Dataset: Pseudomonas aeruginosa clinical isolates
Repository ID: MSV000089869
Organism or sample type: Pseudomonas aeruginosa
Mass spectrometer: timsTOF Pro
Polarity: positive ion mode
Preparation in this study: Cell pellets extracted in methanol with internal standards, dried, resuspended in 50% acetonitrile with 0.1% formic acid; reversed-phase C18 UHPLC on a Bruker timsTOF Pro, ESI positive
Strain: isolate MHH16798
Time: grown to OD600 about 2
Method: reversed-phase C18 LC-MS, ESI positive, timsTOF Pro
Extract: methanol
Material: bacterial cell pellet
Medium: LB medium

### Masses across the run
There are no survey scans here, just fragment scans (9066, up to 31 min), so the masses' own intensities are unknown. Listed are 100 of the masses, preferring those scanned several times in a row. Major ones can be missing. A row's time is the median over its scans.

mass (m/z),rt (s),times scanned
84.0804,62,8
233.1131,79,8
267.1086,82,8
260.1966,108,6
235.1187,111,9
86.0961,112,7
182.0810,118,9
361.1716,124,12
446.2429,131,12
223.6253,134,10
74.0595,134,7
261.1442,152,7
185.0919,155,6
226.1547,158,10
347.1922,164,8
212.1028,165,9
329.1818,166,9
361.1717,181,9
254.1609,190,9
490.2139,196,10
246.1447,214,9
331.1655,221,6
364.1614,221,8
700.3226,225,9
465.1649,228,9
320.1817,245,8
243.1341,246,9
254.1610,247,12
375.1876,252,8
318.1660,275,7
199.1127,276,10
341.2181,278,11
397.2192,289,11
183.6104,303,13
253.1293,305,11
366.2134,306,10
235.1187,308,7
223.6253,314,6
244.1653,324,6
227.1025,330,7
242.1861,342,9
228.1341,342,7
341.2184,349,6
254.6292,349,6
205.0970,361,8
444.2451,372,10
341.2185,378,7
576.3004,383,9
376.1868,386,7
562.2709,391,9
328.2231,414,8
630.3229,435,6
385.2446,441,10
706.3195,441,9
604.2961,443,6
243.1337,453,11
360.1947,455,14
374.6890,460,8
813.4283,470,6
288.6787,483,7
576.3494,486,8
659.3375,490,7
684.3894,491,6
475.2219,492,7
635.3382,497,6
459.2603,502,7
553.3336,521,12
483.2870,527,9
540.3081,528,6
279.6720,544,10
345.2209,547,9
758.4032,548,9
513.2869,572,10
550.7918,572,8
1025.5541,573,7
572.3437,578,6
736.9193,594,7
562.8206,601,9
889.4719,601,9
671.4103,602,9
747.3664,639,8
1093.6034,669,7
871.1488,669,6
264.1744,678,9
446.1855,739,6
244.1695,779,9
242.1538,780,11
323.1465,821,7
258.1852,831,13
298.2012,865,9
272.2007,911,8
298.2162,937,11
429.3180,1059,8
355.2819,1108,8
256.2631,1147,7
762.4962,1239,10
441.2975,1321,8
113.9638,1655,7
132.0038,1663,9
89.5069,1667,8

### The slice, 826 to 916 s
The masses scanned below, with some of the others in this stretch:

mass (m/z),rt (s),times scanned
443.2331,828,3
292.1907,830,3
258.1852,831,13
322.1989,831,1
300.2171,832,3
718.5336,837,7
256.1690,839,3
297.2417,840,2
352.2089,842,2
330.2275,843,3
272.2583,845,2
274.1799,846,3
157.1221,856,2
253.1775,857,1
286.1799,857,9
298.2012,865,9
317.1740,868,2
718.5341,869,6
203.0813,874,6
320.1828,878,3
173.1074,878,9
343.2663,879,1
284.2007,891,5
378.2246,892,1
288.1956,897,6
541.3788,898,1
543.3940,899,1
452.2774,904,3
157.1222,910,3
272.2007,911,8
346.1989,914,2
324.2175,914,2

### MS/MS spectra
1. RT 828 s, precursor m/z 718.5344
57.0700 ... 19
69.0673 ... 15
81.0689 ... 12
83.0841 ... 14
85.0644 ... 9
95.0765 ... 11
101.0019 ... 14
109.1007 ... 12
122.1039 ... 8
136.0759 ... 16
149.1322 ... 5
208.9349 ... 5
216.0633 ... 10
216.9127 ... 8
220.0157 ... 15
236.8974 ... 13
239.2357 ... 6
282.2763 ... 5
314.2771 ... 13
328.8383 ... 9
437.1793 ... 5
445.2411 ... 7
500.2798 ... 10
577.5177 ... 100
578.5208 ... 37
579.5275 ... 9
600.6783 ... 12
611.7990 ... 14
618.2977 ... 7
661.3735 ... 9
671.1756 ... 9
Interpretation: phosphatidylethanolamine; PE 34:1; C39H76NO8P; [M+H]+.
Assigned peaks:
- 577.5177: C37H69O4+
- 220.0157: C10H7NO3P+
- 216.0633: C5H15NO6P+
- 149.1322: C11H17+
- 136.0759: C8H10NO+
- 109.1007: C8H13+
- 85.0644: C5H9O+
- 81.0689: C6H9+
- 57.0700: C4H9+

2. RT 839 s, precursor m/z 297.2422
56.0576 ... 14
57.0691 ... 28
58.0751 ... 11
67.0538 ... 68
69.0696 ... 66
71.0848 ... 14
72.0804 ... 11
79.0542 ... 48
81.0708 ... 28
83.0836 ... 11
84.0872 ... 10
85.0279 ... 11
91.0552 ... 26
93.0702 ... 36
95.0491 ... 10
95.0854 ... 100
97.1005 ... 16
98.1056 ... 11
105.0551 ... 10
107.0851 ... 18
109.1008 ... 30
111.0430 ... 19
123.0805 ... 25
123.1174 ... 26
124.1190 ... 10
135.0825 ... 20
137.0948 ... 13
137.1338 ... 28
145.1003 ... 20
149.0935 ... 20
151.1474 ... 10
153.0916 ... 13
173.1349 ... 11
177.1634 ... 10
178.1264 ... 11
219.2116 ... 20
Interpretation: Ion formula C18H33O3+; adduct and structure open. Confidence 1.00.
Assigned peaks:
- 219.2116: C16H27+ (C2H6O3 lost)
- 177.1634: C13H21+
- 153.0916: C9H13O2+
- 151.1474: C11H19+
- 145.1003: C11H13+
- 123.1174: C9H15+
- 123.0805: C8H11O+
- 109.1008: C8H13+
- 107.0851: C8H11+
- 105.0551: C4H9O3+
- 97.1005: C7H13+
- 95.0854: C7H11+
- 95.0491: C6H7O+
- 93.0702: C7H9+
- 91.0552: C7H7+
- 85.0279: C4H5O2+
- 81.0708: C6H9+
- 79.0542: C6H7+
- 71.0848: C5H11+
- 69.0696: C5H9+
- 67.0538: C5H7+
- 57.0691: C4H9+

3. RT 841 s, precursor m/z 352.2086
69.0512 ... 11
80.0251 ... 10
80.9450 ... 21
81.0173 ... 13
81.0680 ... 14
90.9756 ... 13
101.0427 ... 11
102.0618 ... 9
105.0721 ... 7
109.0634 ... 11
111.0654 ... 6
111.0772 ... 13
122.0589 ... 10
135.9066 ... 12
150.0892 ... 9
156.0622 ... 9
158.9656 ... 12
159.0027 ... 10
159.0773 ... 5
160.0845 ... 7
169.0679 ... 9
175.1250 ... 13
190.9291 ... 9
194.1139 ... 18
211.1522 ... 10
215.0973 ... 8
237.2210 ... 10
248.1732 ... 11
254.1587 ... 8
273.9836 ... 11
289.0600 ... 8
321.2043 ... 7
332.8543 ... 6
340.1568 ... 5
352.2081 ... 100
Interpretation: Ion formula C17H31NNaO5+; adduct and structure open. This ion alone may not settle the call.

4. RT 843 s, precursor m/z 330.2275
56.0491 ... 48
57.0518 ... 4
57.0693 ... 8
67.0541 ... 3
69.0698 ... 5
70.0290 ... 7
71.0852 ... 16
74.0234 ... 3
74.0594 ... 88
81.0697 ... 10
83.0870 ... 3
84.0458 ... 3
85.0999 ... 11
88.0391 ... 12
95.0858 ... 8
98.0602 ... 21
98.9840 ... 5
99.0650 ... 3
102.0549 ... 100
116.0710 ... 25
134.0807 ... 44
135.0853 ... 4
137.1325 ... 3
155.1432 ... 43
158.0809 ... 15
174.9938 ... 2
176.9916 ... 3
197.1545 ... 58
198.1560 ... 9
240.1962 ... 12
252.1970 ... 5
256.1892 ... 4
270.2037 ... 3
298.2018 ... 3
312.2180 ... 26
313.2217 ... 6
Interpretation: [M+H]+ of C17H31NO5; best candidate, uncertain: methyl (2S)-4-hydroxy-2-(3-oxododecanoylamino)butanoate, CCCCCCCCCC(=O)CC(=O)NC(CCO)C(=O)OC. Confidence 0.61. Class: Carboxylic acids and derivatives.
Candidates for C17H31NO5 [M+H]+, with the chance of each:
- methyl (2S)-4-hydroxy-2-(3-oxododecanoylamino)butanoate, CCCCCCCCCC(=O)CC(=O)NC(CCO)C(=O)OC 0.61
- 4-hydroxy-2-(3-oxotridecanoylamino)butanoic acid, CCCCCCCCCCC(=O)CC(=O)NC(CCO)C(=O)O 0.07
- other 0.32
Assigned peaks:
- 312.2180: C17H30NO4+ (H2O lost)
- 240.1962: C14H26NO2+ (C3H6O3 lost)
- 197.1545: C12H21O2+
- 158.0809: C7H12NO3+
- 155.1432: C10H19O+
- 134.0807: C5H12NO3+
- 116.0710: C5H10NO2+
- 102.0549: C4H8NO2+
- 98.0602: C5H8NO+
- 95.0858: C7H11+
- 88.0391: C3H6NO2+
- 81.0697: C6H9+
- 74.0594: C3H8NO+
- 71.0852: C5H11+
- 70.0290: C3H4NO+
- 69.0698: C5H9+
- 57.0693: C4H9+
- 56.0491: C3H6N+

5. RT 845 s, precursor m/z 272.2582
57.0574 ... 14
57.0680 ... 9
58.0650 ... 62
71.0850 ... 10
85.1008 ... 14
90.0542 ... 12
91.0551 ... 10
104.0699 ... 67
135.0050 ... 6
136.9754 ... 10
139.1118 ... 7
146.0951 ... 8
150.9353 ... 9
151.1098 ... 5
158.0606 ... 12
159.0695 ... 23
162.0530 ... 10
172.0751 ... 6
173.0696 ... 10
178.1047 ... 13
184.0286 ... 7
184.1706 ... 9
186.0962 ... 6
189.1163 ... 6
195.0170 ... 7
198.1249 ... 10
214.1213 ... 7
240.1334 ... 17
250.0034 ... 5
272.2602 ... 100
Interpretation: Low-mass fragments fit 85.1008 C6H13+, 71.0850 C5H11+, 58.0650 C3H8N+.

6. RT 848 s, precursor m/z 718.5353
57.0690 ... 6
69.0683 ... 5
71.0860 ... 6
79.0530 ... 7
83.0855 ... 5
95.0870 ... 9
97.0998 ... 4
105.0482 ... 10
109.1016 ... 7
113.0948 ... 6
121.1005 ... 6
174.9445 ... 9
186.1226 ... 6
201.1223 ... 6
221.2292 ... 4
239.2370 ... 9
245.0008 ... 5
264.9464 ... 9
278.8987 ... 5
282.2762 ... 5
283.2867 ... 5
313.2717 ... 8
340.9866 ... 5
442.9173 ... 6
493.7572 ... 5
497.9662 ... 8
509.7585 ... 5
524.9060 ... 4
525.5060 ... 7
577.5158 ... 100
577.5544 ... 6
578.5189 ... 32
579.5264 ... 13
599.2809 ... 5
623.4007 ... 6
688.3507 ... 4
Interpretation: phosphatidylethanolamine; PE 34:1; C39H76NO8P; [M+H]+.
Assigned peaks:
- 577.5544: C38H73O3+
- 239.2370: C16H31O+
- 121.1005: C9H13+
- 109.1016: C8H13+
- 83.0855: C6H11+
- 71.0860: C5H11+
- 57.0690: C4H9+

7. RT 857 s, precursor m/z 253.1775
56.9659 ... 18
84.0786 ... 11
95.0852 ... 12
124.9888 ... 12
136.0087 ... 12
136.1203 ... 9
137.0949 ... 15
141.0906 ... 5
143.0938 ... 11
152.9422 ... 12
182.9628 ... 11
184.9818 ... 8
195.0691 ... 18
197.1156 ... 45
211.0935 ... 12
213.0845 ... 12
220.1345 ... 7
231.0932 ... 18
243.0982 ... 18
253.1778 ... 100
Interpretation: Losses from the precursor: C4H8 to 197.1156. Low-mass fragments fit 141.0906 C8H13O2+.

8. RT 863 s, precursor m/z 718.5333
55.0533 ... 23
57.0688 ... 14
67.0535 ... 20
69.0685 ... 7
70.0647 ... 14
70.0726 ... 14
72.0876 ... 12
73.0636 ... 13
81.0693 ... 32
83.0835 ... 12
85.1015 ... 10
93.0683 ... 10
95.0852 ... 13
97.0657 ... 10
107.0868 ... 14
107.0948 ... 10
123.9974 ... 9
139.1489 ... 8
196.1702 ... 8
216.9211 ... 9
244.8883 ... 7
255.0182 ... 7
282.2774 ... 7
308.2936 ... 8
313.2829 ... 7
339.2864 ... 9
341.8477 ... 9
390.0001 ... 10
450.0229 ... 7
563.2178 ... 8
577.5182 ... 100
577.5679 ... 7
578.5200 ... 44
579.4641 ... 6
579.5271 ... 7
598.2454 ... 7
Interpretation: Low-mass fragments fit 95.0852 C7H11+, 85.1015 C6H13+, 70.0647 C4H8N+.

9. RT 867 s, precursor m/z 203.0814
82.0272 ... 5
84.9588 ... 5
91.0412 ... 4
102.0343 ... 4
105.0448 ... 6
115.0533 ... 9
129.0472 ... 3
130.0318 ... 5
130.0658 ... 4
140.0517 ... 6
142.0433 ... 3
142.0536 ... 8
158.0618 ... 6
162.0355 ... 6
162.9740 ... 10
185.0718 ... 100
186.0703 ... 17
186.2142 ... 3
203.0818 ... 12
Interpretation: [M+H]+ of C11H10N2O2; best candidate, uncertain: Vasicinone, O=c1c2ccccc2nc2n1CCC2O. This scan alone may not settle the call. Confidence 0.57.
Candidates for C11H10N2O2 [M+H]+, with the chance of each:
- Vasicinone, O=c1c2ccccc2nc2n1CCC2O 0.57
- other 0.43
Assigned peaks:
- 203.0818: precursor
- 185.0718: C11H9N2O+ (H2O lost)
- 115.0533: C9H7+ (C2H4N2O2 lost)
- 105.0448: C6H5N2+ (C5H6O2 lost)
- 102.0343: C7H4N+

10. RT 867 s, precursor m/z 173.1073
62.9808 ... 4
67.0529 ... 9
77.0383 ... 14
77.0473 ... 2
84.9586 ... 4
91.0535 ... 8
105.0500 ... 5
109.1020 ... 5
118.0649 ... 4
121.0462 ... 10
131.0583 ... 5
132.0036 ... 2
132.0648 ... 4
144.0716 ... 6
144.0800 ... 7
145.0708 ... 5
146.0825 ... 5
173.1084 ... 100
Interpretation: Best ion formula, uncertain: C11H13N2+.

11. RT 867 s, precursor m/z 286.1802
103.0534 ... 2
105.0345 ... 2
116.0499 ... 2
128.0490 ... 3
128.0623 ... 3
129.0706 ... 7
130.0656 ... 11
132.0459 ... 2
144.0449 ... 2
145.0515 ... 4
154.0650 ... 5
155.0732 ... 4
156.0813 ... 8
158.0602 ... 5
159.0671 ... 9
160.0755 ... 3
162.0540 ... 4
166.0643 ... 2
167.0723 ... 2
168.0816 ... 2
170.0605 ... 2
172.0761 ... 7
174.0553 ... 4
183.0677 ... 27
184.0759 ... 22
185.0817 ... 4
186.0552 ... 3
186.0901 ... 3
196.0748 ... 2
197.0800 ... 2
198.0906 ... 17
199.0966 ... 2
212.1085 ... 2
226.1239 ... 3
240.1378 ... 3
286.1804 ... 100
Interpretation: Losses from the precursor: C2H6O to 240.1378. Low-mass fragments fit 156.0813 C11H10N+, 130.0656 C9H8N+, 128.0490 C9H6N+, 116.0499 C8H6N+. Often a marker: 130.0656 (indole methylene); isomers are possible.

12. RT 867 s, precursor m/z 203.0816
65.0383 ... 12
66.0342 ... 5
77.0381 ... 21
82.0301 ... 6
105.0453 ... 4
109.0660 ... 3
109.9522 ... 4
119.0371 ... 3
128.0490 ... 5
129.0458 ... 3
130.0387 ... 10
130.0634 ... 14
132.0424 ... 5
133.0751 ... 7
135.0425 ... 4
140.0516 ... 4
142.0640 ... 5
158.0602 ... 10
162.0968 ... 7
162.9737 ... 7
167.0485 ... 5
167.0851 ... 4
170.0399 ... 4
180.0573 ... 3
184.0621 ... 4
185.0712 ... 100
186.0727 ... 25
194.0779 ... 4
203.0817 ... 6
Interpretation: [M+H]+ of C11H10N2O2, probably Vasicinone, O=c1c2ccccc2nc2n1CCC2O. This scan alone may not settle the call. Confidence 0.83.
Candidates for C11H10N2O2 [M+H]+, with the chance of each:
- Vasicinone, O=c1c2ccccc2nc2n1CCC2O 0.83
- other 0.17
Assigned peaks:
- 203.0817: precursor
- 185.0712: C11H9N2O+ (H2O lost)
- 158.0602: C10H8NO+ (CH3NO lost)
- 133.0751: C8H9N2+ (C3H2O2 lost)
- 128.0490: C9H6N+ (C2H5NO2 lost)
- 77.0381: C6H5+ phenyl
- 66.0342: C4H4N+
- 65.0383: C5H5+

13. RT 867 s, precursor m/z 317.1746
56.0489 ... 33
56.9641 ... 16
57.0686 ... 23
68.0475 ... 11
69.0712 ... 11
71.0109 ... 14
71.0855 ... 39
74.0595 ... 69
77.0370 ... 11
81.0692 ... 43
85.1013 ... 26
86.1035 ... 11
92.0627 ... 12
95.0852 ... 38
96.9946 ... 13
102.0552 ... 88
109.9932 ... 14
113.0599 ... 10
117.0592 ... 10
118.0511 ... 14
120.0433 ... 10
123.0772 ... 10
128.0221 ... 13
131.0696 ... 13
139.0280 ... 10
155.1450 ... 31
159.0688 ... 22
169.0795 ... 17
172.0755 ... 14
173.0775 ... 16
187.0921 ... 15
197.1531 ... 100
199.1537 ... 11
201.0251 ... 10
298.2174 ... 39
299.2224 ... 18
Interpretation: Best ion formula, uncertain: C19H25O4+. Some main peaks are unassigned, so the spectrum may be mixed.

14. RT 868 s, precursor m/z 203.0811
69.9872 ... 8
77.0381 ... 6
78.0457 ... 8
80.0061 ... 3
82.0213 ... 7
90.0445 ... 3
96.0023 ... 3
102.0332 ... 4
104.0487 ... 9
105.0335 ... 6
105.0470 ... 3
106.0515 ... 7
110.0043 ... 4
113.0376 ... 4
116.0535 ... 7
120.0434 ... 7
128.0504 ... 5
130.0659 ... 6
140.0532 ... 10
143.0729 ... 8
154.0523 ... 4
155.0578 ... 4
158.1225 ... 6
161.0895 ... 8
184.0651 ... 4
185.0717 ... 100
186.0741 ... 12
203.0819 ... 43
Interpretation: [M+H]+ of C11H10N2O2; best candidate, uncertain: Vasicinone, O=c1c2ccccc2nc2n1CCC2O. Confidence 0.58.
Candidates for C11H10N2O2 [M+H]+, with the chance of each:
- Vasicinone, O=c1c2ccccc2nc2n1CCC2O 0.58
- other 0.42
Assigned peaks:
- 203.0819: precursor
- 185.0717: C11H9N2O+ (H2O lost)
- 130.0659: C9H8N+ (C2H3NO2 lost)
- 128.0504: C9H6N+ (C2H5NO2 lost)
- 105.0335: C7H5O+ (C4H6N2O lost)
- 104.0487: C7H6N+ (C4H5NO2 lost)
- 102.0332: C7H4N+
- 77.0381: C6H5+

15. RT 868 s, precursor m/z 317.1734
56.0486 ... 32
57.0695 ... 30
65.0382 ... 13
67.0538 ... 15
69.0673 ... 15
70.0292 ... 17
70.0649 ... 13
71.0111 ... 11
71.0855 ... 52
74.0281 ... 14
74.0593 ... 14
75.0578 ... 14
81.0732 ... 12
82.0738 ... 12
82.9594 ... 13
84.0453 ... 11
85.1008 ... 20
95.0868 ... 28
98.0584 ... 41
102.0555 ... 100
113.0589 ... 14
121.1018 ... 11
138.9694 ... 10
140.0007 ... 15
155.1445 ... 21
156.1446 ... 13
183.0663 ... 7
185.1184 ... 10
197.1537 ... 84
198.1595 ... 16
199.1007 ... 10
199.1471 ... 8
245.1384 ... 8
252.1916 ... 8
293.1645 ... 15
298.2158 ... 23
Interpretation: Low-mass fragments fit 102.0555 C4H8NO2+, 85.1008 C6H13+, 71.0855 C5H11+, 70.0649 C4H8N+, 70.0292 C3H4NO+, 67.0538 C5H7+, 65.0382 C5H5+, 57.0695 C4H9+.

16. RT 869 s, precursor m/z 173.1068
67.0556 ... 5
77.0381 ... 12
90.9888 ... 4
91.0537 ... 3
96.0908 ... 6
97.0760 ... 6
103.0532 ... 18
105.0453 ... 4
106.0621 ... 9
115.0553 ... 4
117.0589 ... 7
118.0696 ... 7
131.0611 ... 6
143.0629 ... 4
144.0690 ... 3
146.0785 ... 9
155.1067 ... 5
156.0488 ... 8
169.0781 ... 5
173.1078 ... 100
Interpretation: Ion formula C11H13N2+; adduct and structure open. This scan alone may not settle the call.

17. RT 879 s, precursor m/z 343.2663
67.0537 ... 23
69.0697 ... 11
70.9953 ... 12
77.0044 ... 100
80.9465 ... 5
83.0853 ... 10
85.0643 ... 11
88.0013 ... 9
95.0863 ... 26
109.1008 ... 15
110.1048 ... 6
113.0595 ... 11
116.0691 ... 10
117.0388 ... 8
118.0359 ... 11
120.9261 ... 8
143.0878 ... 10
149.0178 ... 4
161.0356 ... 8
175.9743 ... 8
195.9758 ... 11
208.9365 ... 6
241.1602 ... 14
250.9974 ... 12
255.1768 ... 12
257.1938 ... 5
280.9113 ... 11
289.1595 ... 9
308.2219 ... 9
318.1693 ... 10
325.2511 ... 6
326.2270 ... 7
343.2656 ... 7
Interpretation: Low-mass fragments fit 113.0595 C6H9O2+, 109.1008 C8H13+, 83.0853 C6H11+, 69.0697 C5H9+, 67.0537 C5H7+.

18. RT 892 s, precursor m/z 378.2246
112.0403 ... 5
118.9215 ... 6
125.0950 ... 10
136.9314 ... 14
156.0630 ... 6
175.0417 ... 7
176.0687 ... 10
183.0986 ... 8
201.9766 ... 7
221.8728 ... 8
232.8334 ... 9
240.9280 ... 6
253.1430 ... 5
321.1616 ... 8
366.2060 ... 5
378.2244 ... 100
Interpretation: Ion formula C19H33NNaO5+; adduct and structure open. This ion alone may not settle the call.

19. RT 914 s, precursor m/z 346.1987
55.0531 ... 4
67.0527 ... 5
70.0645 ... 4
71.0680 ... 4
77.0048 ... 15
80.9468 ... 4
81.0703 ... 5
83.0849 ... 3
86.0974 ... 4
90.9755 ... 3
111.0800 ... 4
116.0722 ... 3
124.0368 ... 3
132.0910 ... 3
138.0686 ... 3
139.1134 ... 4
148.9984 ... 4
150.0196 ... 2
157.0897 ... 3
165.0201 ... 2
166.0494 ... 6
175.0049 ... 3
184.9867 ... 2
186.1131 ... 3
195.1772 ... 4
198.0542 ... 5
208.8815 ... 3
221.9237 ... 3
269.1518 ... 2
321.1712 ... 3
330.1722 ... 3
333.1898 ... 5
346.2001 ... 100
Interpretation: Best ion formula, uncertain: C18H29NNaO4+.

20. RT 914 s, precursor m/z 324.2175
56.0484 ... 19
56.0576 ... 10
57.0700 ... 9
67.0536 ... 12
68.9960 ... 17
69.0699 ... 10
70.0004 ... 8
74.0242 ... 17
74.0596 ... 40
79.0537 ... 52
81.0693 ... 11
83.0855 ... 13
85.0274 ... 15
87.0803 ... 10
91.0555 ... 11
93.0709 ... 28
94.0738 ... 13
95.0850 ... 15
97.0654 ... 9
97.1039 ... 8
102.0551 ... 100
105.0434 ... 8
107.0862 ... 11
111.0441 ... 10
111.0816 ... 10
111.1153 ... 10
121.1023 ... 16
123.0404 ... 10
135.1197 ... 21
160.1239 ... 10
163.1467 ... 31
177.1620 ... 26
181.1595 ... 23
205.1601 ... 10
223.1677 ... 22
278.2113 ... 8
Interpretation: Likely formula C18H29NO4 ([M+H]+, ion C18H30NO4+). This scan alone may not settle the call. Confidence 0.84.
Assigned peaks:
- 278.2113: C17H28NO2+ (CH2O2 lost)
- 181.1595: C12H21O+
- 160.1239: C12H16+•
- 111.0441: C6H7O2+
- 107.0862: C8H11+
- 102.0551: C4H8NO2+
- 97.0654: C6H9O+
- 95.0850: C7H11+
- 87.0803: C5H11O+
- 83.0855: C6H11+
- 81.0693: C6H9+
- 79.0537: C6H7+
- 74.0596: C3H8NO+
- 74.0242: C2H4NO2+
- 69.0699: C5H9+
- 67.0536: C5H7+
- 57.0700: C4H9+

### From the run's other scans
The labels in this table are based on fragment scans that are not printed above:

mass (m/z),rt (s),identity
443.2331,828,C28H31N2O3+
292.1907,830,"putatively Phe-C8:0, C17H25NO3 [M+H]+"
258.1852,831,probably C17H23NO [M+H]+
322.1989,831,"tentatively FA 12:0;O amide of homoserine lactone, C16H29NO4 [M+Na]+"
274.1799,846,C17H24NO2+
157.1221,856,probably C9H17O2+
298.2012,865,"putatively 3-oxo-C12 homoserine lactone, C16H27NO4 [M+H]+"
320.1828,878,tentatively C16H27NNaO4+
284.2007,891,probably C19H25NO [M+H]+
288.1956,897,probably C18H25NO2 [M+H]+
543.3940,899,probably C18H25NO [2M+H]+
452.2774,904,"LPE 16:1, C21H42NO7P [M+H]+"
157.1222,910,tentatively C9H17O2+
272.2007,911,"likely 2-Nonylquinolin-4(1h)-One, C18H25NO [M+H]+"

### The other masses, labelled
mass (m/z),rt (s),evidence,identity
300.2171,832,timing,probably [M+H]+ of the molecule that gives 322.1989 (tentatively FA 12:0;O amide of homoserine lactone)
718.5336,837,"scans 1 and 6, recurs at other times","PE 34:1, C39H76NO8P [M+H]+ (perhaps background, or a peak's tail)"
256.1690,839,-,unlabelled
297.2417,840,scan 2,C18H33O3+
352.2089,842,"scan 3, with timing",probably [M+Na]+ of the molecule that gives 330.2275 (C17H31NO5)
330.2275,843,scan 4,"tentatively methyl (2S)-4-hydroxy-2-(3-oxododecanoylamino)butanoate, C17H31NO5 [M+H]+"
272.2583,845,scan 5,unlabelled
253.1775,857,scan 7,unlabelled
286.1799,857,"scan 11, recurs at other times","unlabelled (perhaps background, or a peak's tail)"
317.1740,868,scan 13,tentatively C19H25O4+ (the spectrum may be mixed)
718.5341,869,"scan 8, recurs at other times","unlabelled (perhaps background, or a peak's tail)"
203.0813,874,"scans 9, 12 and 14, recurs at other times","likely Vasicinone, C11H10N2O2 [M+H]+ (perhaps background, or a peak's tail)"
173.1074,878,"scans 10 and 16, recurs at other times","tentatively C11H13N2+ (perhaps background, or a peak's tail)"
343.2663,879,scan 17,unlabelled
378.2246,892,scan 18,probably C19H33NNaO5+
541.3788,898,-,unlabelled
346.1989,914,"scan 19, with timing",probably [M+Na]+ of the molecule that gives 324.2175 (C18H29NO4)
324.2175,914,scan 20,probably C18H29NO4 [M+H]+

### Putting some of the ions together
- At 831 s, 2 masses probably come from one molecule, tentatively FA 12:0;O amide of homoserine lactone (C16H29NO4): 322.1989 [M+Na]+ and 300.2171 [M+H]+.
- At 843 s, 2 masses probably come from one molecule, tentatively methyl (2S)-4-hydroxy-2-(3-oxododecanoylamino)butanoate (C17H31NO5): 330.2275 [M+H]+ and 352.2089 [M+Na]+.
- At 914 s, 2 masses probably come from one molecule, C18H29NO4: 324.2175 [M+H]+ and 346.1989 [M+Na]+.